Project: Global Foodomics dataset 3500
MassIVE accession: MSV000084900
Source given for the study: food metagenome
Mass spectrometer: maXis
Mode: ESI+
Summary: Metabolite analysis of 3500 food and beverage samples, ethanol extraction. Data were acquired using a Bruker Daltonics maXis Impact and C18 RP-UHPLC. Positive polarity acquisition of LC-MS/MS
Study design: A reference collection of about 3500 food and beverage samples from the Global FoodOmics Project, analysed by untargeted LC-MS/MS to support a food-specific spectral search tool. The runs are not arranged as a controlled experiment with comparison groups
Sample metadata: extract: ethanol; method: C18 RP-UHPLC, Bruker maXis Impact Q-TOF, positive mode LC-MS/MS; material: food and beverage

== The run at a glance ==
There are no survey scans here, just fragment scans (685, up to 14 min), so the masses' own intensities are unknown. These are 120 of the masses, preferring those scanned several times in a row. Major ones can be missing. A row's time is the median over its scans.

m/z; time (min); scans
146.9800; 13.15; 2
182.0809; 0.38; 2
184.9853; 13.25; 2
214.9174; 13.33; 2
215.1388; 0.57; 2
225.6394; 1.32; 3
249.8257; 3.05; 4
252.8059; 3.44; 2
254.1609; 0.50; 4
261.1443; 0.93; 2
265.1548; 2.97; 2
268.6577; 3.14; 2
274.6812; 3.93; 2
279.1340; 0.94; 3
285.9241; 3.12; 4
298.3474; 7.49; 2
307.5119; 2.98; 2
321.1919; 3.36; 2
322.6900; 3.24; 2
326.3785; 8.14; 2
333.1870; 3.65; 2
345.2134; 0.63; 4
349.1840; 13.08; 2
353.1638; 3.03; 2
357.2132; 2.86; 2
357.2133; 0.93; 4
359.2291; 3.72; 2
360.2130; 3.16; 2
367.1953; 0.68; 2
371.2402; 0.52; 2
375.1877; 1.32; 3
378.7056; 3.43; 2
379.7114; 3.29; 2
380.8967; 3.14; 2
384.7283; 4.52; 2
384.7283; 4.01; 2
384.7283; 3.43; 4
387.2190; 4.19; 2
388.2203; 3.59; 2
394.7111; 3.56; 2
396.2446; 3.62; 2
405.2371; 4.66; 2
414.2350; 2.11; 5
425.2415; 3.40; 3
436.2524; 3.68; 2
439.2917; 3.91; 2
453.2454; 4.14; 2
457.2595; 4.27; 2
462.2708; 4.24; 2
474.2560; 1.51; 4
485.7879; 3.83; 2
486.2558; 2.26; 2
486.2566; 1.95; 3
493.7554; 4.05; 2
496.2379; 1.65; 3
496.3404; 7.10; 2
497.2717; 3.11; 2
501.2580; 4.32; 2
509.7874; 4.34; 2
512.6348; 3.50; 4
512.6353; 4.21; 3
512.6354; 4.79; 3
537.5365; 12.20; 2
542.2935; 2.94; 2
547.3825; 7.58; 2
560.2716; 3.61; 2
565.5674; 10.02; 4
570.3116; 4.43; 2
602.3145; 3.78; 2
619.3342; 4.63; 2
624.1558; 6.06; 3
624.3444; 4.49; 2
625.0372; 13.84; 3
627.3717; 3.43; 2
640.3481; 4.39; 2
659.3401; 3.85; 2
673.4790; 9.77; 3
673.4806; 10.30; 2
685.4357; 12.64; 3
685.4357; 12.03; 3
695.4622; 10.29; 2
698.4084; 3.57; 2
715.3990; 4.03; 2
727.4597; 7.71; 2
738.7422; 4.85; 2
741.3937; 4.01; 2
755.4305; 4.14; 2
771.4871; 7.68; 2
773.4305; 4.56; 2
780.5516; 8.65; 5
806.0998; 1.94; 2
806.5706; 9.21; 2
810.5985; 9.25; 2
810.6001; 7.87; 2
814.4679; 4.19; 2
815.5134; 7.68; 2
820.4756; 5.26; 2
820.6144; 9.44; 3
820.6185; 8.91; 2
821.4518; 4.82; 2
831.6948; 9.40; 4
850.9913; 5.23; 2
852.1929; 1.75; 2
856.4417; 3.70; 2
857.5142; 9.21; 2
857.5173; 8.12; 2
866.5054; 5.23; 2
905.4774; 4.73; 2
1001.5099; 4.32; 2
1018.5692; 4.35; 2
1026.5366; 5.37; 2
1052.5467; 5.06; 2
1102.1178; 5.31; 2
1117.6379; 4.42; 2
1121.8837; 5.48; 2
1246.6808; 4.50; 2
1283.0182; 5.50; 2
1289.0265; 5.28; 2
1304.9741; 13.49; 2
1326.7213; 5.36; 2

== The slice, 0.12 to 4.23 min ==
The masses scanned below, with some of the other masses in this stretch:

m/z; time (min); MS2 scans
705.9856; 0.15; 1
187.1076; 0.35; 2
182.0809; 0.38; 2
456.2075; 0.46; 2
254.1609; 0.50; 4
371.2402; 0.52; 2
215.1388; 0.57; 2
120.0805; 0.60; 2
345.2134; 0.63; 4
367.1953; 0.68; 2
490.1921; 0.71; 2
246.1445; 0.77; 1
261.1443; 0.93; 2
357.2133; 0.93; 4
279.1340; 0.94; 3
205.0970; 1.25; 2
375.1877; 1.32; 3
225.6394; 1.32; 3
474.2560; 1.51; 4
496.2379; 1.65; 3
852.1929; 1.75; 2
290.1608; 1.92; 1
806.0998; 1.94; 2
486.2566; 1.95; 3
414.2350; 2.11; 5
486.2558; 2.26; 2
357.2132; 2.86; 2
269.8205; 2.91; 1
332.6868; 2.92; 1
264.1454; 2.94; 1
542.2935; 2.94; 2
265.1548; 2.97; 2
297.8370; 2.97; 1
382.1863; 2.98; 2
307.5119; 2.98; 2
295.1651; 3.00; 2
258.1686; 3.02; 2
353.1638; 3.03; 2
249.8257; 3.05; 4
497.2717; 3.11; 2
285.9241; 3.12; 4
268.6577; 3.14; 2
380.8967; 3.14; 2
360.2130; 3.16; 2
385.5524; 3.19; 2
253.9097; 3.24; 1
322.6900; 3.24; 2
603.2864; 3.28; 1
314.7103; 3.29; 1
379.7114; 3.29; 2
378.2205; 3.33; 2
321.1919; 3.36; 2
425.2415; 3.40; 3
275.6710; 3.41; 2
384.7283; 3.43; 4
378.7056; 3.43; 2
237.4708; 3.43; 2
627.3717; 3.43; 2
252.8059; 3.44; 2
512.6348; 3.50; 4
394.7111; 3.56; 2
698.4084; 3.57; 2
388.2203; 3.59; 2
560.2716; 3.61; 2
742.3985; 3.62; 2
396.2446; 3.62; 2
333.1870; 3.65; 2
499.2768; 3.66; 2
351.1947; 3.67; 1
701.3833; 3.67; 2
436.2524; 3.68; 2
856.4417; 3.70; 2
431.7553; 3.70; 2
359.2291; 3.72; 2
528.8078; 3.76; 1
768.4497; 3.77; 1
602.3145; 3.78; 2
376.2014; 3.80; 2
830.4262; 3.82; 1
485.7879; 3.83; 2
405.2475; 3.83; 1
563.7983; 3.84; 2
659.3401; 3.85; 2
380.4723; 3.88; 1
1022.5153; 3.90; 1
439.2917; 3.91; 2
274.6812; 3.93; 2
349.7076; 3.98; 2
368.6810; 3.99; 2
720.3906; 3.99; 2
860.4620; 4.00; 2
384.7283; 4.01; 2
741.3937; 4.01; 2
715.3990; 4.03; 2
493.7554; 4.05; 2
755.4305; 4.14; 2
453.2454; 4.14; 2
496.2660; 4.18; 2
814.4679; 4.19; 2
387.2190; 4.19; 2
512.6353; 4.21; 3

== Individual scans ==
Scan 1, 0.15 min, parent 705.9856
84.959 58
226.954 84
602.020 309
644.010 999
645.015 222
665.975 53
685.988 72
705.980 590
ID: Unknown.

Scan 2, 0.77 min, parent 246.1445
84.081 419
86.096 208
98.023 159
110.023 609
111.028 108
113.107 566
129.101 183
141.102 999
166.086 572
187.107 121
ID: [M+H]+ of C10H19N3O4; a weak lead is Asn-Leu, CC(C)CC(NC(=O)C(N)CC(N)=O)C(=O)O or something close to it. Estimated probability 0.63. Likely class: Carboxylic acids and derivatives.
Peaks:
84.081 = C5H10N+
86.096 = C5H12N+
98.023 = C4H4NO2+
110.023 = C5H4NO2+
113.107 = C6H13N2+
141.102 = C7H13N2O+
166.086 = C9H12NO2+
187.107 = C8H15N2O3+ (C2H5NO lost)

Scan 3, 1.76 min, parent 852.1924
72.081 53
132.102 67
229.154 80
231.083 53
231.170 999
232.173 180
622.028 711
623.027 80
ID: By mass alone: 132.102 C6H14NO2+, 72.081 C4H10N+.

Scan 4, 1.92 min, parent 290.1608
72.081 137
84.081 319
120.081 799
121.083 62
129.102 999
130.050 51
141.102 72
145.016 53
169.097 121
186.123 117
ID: By mass alone: 141.102 C7H13N2O+, 129.102 C6H13N2O+, 120.081 C8H10N+, 84.081 C5H10N+, 72.081 C4H10N+. Formula candidates: C14H20N5O2+, score 0.35.

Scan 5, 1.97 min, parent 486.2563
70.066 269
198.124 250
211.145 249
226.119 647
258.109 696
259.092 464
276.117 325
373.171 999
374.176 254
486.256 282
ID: Likely formula C21H35N5O8 ([M+H]+, ion C21H36N5O8+). Estimated probability 1.00. Likely class: Polypeptides.
Peaks:
70.066 = C4H8N+
226.119 = C10H16N3O3+
258.109 = C10H16N3O5+
259.092 = C10H15N2O6+
373.171 = C15H25N4O7+
486.256 = C21H36N5O8+ (precursor)
Chance of each structure for C21H35N5O8 [M+H]+:
CCC(C)C(N)C(=O)N1CCCC1C(=O)NC(CCC(N)=O)C(=O)NC(CCC(=O)O)C(=O)O (in silico), p=11%
CC(C)CC(N)C(=O)N1CCCC1C(=O)NC(CCC(N)=O)C(=O)NC(CCC(=O)O)C(=O)O (in silico), p=6%
none of these, p=83%

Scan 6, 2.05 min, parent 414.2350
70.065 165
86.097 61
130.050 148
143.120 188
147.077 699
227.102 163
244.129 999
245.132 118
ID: Likely formula C18H31N5O6 ([M+H]+, ion C18H32N5O6+). Estimated probability 0.99. Likely class: Polypeptides.
Peaks:
70.065 = C4H8N+
86.097 = C5H12N+
130.050 = C5H8NO3+
147.077 = C5H11N2O3+
227.102 = C10H15N2O4+
244.129 = C10H18N3O4+
Chance of each structure for C18H31N5O6 [M+H]+:
CC(C)CC(NC(=O)CN)C(=O)N1CCCC1C(=O)NC(CCC(N)=O)C(=O)O (in silico), p=6%
CCC(C)C(NC(=O)CN)C(=O)N1CCCC1C(=O)NC(CCC(N)=O)C(=O)O (in silico), p=5%
none of these, p=89%

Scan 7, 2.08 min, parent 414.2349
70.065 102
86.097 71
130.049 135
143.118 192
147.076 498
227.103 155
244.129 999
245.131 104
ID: Likely formula C18H31N5O6 ([M+H]+, ion C18H32N5O6+). Estimated probability 0.98.
Peaks:
70.065 = C4H8N+
86.097 = C5H12N+
130.049 = C5H8NO3+
143.118 = C7H15N2O+
147.076 = C5H11N2O3+
227.103 = C10H15N2O4+
244.129 = C10H18N3O4+
Chance of each structure for C18H31N5O6 [M+H]+:
CC(C)CC(NC(=O)CN)C(=O)N1CCCC1C(=O)NC(CCC(N)=O)C(=O)O (in silico), p=6%
CCC(C)C(NC(=O)CN)C(=O)N1CCCC1C(=O)NC(CCC(N)=O)C(=O)O (in silico), p=5%
none of these, p=89%

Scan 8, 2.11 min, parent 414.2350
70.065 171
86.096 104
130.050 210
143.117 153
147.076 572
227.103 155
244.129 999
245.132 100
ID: Likely formula C18H31N5O6 ([M+H]+, ion C18H32N5O6+). Estimated probability 0.99.
Peaks:
70.065 = C4H8N+
86.096 = C5H12N+
130.050 = C5H8NO3+
143.117 = C7H15N2O+
147.076 = C5H11N2O3+
227.103 = C10H15N2O4+
244.129 = C10H18N3O4+
Chance of each structure for C18H31N5O6 [M+H]+:
CC(C)CC(NC(=O)CN)C(=O)N1CCCC1C(=O)NC(CCC(N)=O)C(=O)O (in silico), p=6%
CCC(C)C(NC(=O)CN)C(=O)N1CCCC1C(=O)NC(CCC(N)=O)C(=O)O (in silico), p=5%
none of these, p=89%

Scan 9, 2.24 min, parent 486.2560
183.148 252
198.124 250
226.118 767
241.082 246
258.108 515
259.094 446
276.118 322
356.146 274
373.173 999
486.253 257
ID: Likely formula C21H35N5O8 ([M+H]+, ion C21H36N5O8+). Estimated probability 1.00. Likely class: Polypeptides.
Peaks:
183.148 = C10H19N2O+
198.124 = C9H16N3O2+
226.118 = C10H16N3O3+
241.082 = C10H13N2O5+
258.108 = C10H16N3O5+
259.094 = C13H13N3O3+•
276.118 = C10H18N3O6+
486.253 = C21H36N5O8+ (precursor)
Chance of each structure for C21H35N5O8 [M+H]+:
CCC(C)C(N)C(=O)N1CCCC1C(=O)NC(CCC(N)=O)C(=O)NC(CCC(=O)O)C(=O)O (in silico), p=11%
CC(C)CC(N)C(=O)N1CCCC1C(=O)NC(CCC(N)=O)C(=O)NC(CCC(=O)O)C(=O)O (in silico), p=6%
none of these, p=83%

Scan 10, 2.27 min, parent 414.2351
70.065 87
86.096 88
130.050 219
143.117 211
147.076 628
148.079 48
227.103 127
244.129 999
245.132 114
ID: Likely formula C18H31N5O6 ([M+H]+, ion C18H32N5O6+). Estimated probability 0.98. Likely class: Polypeptides.
Peaks:
70.065 = C4H8N+
86.096 = C5H12N+
130.050 = C5H8NO3+
143.117 = C7H15N2O+
147.076 = C5H11N2O3+
227.103 = C10H15N2O4+
244.129 = C10H18N3O4+
Chance of each structure for C18H31N5O6 [M+H]+:
CC(C)CC(NC(=O)CN)C(=O)N1CCCC1C(=O)NC(CCC(N)=O)C(=O)O (in silico), p=6%
CCC(C)C(NC(=O)CN)C(=O)N1CCCC1C(=O)NC(CCC(N)=O)C(=O)O (in silico), p=5%
none of these, p=89%

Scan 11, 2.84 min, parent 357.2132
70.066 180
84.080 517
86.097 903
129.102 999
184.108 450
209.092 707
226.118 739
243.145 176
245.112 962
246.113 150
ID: Best ion formula, uncertain: C16H29N4O5+. Estimated probability 0.70.
Peaks:
70.066 = C4H8N+
84.080 = C5H10N+
86.097 = C5H12N+
129.102 = C6H13N2O+
184.108 = C8H14N3O2+
209.092 = C10H13N2O3+
226.118 = C10H16N3O3+
243.145 = C10H19N4O3+
245.112 = C10H17N2O5+

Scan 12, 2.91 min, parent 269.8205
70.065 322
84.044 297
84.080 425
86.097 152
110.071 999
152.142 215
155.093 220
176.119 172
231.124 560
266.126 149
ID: No confident match or formula.

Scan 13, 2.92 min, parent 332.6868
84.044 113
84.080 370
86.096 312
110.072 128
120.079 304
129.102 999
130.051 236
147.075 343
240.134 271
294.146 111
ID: By mass alone: 86.096 C5H12N+, 84.080 C5H10N+, 84.044 C4H6NO+.

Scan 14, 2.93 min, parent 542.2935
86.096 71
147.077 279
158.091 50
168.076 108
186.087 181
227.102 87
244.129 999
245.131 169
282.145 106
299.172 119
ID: Likely formula C23H39N7O8 ([M+H]+, ion C23H40N7O8+). Estimated probability 0.98. Likely class: Polypeptides.
Peaks:
86.096 = C5H12N+
147.077 = C5H11N2O3+
168.076 = C7H10N3O2+
186.087 = C7H12N3O3+
227.102 = C10H15N2O4+
Chance of each structure for C23H39N7O8 [M+H]+:
CC(C)CC(NC(=O)CNC(=O)C(N)CCC(N)=O)C(=O)N1CCCC1C(=O)NC(CCC(N)=O)C(=O)O (in silico), p=10%
CCC(C)C(NC(=O)CNC(=O)C(N)CCC(N)=O)C(=O)N1CCCC1C(=O)NC(CCC(N)=O)C(=O)O (in silico), p=3%
none of these, p=87%

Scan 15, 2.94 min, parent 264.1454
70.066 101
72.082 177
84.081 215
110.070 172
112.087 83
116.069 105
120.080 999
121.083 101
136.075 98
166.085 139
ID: By mass alone: 112.087 C5H10N3+, 84.081 C5H10N+.

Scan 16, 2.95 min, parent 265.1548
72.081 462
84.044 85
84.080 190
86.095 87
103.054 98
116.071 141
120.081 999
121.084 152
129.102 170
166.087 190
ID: Likely formula C14H20N2O3 ([M+H]+, ion C14H21N2O3+). Estimated probability 0.98. Likely class: Carboxylic acids and derivatives.
Peaks:
72.081 = C4H10N+
84.044 = C4H6NO+
84.080 = C5H10N+
86.095 = C5H12N+
103.054 = C8H7+
116.071 = C5H10NO2+
120.081 = C8H10N+
129.102 = C6H13N2O+
166.087 = C9H12NO2+ (C5H9NO lost)

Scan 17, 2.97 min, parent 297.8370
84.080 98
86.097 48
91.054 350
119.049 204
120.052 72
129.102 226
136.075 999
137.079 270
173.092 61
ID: By mass alone: 91.054 C7H7+, 84.080 C5H10N+.

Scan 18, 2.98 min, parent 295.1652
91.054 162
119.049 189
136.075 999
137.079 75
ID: H-Tyr-Leu-OH, CC(C)CC(NC(=O)C(N)Cc1ccc(O)cc1)C(=O)O or a close isomer (C15H22N2O4, [M+H]+). Estimated probability 0.95.
Peaks:
91.054 = C7H7+
119.049 = C8H7O+
136.075 = C8H10NO+
Chance of each structure for C15H22N2O4 [M+H]+:
H-Tyr-Leu-OH, CC(C)CC(NC(=O)C(N)Cc1ccc(O)cc1)C(=O)O, p=41%
H-Tyr-Ile-OH, CCC(C)C(NC(=O)C(N)Cc1ccc(O)cc1)C(=O)O, p=9%
none of these, p=50%

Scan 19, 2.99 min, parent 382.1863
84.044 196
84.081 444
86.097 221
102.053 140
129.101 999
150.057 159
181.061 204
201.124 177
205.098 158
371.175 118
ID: By mass alone: 86.097 C5H12N+, 84.081 C5H10N+, 84.044 C4H6NO+.

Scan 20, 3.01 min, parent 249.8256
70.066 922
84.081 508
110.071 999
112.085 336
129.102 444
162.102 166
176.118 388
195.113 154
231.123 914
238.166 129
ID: Unassigned.

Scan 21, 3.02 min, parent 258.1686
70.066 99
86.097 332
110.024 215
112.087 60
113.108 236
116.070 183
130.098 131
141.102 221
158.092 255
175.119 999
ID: By mass alone: 116.070 C5H10NO2+, 113.108 C6H13N2+, 112.087 C5H10N3+, 86.097 C5H12N+.

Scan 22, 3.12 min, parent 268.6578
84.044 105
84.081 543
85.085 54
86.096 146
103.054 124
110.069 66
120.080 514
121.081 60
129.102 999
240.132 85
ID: Unassigned.

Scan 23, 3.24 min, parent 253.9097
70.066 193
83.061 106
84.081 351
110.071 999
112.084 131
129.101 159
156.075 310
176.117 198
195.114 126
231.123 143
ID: No annotation.

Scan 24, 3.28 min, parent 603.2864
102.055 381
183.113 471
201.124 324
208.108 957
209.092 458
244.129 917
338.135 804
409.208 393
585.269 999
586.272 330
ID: By mass alone: 102.055 C4H8NO2+.

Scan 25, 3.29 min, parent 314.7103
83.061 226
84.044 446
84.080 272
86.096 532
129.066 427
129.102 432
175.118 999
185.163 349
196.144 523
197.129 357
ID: By mass alone: 86.096 C5H12N+, 84.044 C4H6NO+.

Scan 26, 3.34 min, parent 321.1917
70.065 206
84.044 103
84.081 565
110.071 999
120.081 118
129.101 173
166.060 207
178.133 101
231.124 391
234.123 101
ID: Likely formula C16H24N4O3 ([M+H]+, ion C16H25N4O3+). Estimated probability 0.88. Likely class: Cinnamic acids and derivatives. This scan alone may not settle the call.
Peaks:
70.065 = C4H8N+
84.044 = C4H6NO+
84.081 = C5H10N+
110.071 = C5H8N3+
120.081 = C8H10N+
129.101 = C6H13N2O+
166.060 = C7H8N3O2+
178.133 = C10H16N3+
231.124 = C12H15N4O+ (C4H10O2 lost)
234.123 = C12H16N3O2+ (C4H9NO lost)
Chance of each structure for C16H24N4O3 [M+H]+:
CN=C(N)NCCCCNC(=O)C=Cc1ccc(O)c(OC)c1 (in silico), p=16%
none of these, p=84%

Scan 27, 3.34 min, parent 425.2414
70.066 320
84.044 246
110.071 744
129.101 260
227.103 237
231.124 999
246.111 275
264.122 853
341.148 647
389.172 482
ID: By mass alone: 110.071 C5H8N3+, 84.044 C4H6NO+.

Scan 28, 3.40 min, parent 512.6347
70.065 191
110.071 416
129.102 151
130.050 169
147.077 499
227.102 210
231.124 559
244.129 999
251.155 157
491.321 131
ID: By mass alone: 130.050 C5H8NO3+, 129.102 C6H13N2O+, 110.071 C5H8N3+, 70.065 C4H8N+.

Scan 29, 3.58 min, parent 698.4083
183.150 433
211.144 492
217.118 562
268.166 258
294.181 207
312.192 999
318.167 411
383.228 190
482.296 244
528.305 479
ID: Likely formula C32H55N7O10 ([M+H]+, ion C32H56N7O10+). Estimated probability 0.99.
Peaks:
211.144 = C11H19N2O2+
217.118 = C9H17N2O4+
268.166 = C13H22N3O3+
294.181 = C15H24N3O3+
318.167 = C14H20N7O2+
528.305 = C29H42N3O6+

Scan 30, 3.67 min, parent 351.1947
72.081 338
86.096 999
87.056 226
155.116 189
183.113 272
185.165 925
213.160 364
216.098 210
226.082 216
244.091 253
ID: By mass alone: 86.096 C5H12N+, 72.081 C4H10N+.

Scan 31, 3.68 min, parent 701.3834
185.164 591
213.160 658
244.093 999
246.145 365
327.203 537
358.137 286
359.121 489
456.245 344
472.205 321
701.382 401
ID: Likely formula C30H52N8O11 ([M+H]+, ion C30H53N8O11+). Estimated probability 0.98. Likely class: Carboxylic acids and derivatives.
Peaks:
185.164 = C10H21N2O+
213.160 = C11H21N2O2+
359.121 = C14H15N8O4+
456.245 = C20H34N5O7+
472.205 = C21H32N2O10+•
701.382 = C30H53N8O11+ (precursor)

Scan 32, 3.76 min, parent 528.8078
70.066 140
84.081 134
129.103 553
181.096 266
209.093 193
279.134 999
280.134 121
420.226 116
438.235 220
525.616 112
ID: By mass alone: 84.081 C5H10N+.

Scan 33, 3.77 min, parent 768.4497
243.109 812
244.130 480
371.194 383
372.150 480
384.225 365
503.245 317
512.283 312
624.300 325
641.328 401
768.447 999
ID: No confident match or formula.

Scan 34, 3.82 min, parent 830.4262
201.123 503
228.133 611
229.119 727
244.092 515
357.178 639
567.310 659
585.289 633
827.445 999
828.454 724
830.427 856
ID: Not annotated.

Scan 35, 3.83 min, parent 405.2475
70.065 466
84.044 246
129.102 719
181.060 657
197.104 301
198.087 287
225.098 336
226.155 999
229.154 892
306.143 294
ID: By mass alone: 129.102 C6H13N2O+, 84.044 C4H6NO+, 70.065 C4H8N+.

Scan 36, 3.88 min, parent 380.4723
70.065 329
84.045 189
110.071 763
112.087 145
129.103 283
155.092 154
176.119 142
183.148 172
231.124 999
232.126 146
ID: By mass alone: 155.092 C6H11N4O+, 129.103 C6H13N2O+, 110.071 C5H8N3+, 84.045 C4H6NO+, 70.065 C4H8N+.

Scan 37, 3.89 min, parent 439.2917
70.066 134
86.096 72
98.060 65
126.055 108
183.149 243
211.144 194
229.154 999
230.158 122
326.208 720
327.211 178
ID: Likely formula C22H38N4O5 ([M+H]+, ion C22H39N4O5+). Estimated probability 0.98. Likely class: Polypeptides.
Peaks:
70.066 = C4H8N+
86.096 = C5H12N+
98.060 = C5H8NO+
126.055 = C6H8NO2+
183.149 = C10H19N2O+
211.144 = C11H19N2O2+
229.154 = C11H21N2O3+
326.208 = C16H28N3O4+
Chance of each structure for C22H38N4O5 [M+H]+:
CC(C)CC(N)C(=O)N1CCCC1C(=O)N1CCCC1C(=O)NC(CC(C)C)C(=O)O, p=9%
CCC(C)C(N)C(=O)N1CCCC1C(=O)N1CCCC1C(=O)NC(CC(C)C)C(=O)O (in silico), p=7%
CCC(C)C(NC(=O)C1CCCN1C(=O)C1CCCN1C(=O)C(N)CC(C)C)C(=O)O (in silico), p=4%
CCC(C)C(N)C(=O)N1CCCC1C(=O)N1CCCC1C(=O)NC(C(=O)O)C(C)CC (in silico), p=4%
none of these, p=76%

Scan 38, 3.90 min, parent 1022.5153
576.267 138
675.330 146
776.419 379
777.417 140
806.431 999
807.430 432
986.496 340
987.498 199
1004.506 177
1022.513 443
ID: Best ion formula, uncertain: C48H80NO22+. This ion alone may not settle the call. Estimated probability 0.86.
Peaks:
776.419 = C38H64O16+•
806.431 = C39H66O17+•
986.496 = C48H76NO20+ (2 H2O lost)
987.498 = C48H77NO20+•
1004.506 = C48H78NO21+ (H2O lost)
1022.513 = C48H80NO22+ (precursor)

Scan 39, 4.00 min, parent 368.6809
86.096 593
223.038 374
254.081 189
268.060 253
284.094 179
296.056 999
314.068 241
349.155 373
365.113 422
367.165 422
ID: By mass alone: 86.096 C5H12N+.

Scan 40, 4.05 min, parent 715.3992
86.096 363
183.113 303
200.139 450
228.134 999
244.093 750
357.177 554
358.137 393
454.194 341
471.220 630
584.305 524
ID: Likely formula C31H54N8O11 ([M+H]+, ion C31H55N8O11+). Estimated probability 0.99.
Peaks:
86.096 = C5H12N+
183.113 = C9H15N2O2+
200.139 = C9H18N3O2+
228.134 = C10H18N3O3+

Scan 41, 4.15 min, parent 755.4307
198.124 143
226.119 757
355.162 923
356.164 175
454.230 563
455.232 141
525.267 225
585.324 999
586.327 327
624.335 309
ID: Likely formula C34H58N8O11 ([M+H]+, ion C34H59N8O11+). Estimated probability 0.91.
Peaks:
198.124 = C9H16N3O2+
226.119 = C10H16N3O3+
454.230 = C20H32N5O7+

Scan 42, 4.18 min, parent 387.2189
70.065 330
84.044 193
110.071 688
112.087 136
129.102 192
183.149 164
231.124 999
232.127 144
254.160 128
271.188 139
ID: By mass alone: 129.102 C6H13N2O+, 112.087 C5H10N3+, 110.071 C5H8N3+, 84.044 C4H6NO+, 70.065 C4H8N+.

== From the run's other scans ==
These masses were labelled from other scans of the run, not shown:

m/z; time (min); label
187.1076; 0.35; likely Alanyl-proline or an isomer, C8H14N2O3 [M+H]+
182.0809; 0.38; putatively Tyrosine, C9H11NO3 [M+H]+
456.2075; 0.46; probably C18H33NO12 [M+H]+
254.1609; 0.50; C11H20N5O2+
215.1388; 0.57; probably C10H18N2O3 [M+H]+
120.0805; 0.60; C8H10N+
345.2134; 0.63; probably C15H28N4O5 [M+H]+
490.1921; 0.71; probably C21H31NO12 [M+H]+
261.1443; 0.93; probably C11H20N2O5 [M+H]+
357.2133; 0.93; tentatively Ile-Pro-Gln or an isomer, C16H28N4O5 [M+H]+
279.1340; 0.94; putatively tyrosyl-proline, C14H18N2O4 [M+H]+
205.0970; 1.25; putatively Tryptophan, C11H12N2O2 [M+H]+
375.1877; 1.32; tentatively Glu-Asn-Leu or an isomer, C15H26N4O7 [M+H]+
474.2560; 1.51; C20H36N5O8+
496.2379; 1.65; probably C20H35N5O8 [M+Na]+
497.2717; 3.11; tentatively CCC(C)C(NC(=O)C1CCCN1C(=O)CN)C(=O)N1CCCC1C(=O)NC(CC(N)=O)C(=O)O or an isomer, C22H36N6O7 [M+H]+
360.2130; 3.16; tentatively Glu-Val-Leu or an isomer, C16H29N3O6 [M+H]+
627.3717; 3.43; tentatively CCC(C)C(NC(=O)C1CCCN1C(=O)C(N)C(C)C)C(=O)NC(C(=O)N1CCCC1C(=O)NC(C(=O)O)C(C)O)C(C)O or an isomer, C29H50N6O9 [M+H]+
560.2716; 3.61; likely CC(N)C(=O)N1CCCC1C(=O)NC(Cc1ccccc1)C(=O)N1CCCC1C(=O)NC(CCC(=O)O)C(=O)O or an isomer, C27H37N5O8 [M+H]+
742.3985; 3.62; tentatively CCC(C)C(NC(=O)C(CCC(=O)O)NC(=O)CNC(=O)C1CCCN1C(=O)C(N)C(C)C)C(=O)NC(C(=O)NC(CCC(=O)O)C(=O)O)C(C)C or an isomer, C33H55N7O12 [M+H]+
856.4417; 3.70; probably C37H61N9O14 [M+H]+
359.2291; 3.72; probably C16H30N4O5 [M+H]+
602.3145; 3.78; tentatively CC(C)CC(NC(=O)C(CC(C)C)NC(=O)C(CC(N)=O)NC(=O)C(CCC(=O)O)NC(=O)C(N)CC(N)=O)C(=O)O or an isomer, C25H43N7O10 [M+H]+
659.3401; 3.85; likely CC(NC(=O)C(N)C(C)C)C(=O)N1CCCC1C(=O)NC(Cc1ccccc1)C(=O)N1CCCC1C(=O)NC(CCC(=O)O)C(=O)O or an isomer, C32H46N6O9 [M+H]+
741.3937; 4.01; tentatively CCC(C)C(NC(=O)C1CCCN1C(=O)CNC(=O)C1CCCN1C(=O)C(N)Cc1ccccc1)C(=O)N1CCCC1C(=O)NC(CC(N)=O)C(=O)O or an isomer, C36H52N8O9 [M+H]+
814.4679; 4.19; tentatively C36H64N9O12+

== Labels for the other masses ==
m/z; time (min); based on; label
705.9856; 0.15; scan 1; unlabelled
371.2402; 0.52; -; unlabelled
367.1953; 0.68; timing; probably [M+Na]+ of the molecule that gives 345.2134 (C15H28N4O5)
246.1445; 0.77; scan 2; tentatively Asn-Leu or an isomer, C10H19N3O4 [M+H]+
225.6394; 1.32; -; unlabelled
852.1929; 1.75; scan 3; unlabelled
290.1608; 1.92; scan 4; unlabelled
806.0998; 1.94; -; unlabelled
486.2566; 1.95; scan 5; probably C21H35N5O8 [M+H]+
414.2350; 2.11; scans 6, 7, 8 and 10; probably C18H31N5O6 [M+H]+
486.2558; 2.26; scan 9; probably C21H35N5O8 [M+H]+
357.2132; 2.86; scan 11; tentatively C16H29N4O5+
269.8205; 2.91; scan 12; unlabelled
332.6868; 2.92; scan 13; unlabelled
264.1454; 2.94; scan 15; unlabelled
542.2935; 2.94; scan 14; probably C23H39N7O8 [M+H]+
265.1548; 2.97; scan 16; probably C14H20N2O3 [M+H]+
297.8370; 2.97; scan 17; unlabelled
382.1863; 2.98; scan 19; unlabelled
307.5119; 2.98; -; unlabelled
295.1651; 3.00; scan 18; H-Tyr-Leu-OH or an isomer, C15H22N2O4 [M+H]+
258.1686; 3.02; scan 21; unlabelled
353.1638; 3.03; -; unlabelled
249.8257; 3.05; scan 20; unlabelled
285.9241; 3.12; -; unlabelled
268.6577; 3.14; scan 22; unlabelled
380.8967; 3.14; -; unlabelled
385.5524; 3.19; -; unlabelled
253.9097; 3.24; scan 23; unlabelled
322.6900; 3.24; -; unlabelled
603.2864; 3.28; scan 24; unlabelled
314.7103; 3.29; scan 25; unlabelled
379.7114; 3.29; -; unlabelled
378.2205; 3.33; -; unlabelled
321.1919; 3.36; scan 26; probably C16H24N4O3 [M+H]+
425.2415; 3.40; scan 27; unlabelled
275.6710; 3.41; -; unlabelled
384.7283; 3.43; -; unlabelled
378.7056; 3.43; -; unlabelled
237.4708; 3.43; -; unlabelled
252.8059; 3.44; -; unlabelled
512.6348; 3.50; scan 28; unlabelled
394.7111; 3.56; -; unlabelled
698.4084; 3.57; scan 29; probably C32H55N7O10 [M+H]+
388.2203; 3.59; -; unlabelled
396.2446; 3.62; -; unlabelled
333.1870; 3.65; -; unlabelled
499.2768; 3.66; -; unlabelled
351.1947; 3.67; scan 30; unlabelled
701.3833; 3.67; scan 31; probably C30H52N8O11 [M+H]+
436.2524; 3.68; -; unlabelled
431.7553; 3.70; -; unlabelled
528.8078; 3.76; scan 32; unlabelled
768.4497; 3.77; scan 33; unlabelled
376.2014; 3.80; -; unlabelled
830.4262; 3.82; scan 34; unlabelled
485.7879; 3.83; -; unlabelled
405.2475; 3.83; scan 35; unlabelled
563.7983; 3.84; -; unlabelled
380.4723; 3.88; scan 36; unlabelled
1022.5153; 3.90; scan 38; tentatively C48H80NO22+
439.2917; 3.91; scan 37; probably C22H38N4O5 [M+H]+
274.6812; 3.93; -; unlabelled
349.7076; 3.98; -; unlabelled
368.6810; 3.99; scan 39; unlabelled
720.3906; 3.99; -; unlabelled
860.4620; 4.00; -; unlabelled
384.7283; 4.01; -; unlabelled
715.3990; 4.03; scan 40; probably C31H54N8O11 [M+H]+
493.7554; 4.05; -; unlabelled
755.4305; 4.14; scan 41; probably C34H58N8O11 [M+H]+
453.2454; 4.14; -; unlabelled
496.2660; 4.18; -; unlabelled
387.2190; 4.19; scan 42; unlabelled
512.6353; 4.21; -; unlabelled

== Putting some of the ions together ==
- At 0.63 min, 2 masses probably come from one molecule, C15H28N4O5: 345.2134 [M+H]+ and 367.1953 [M+Na]+.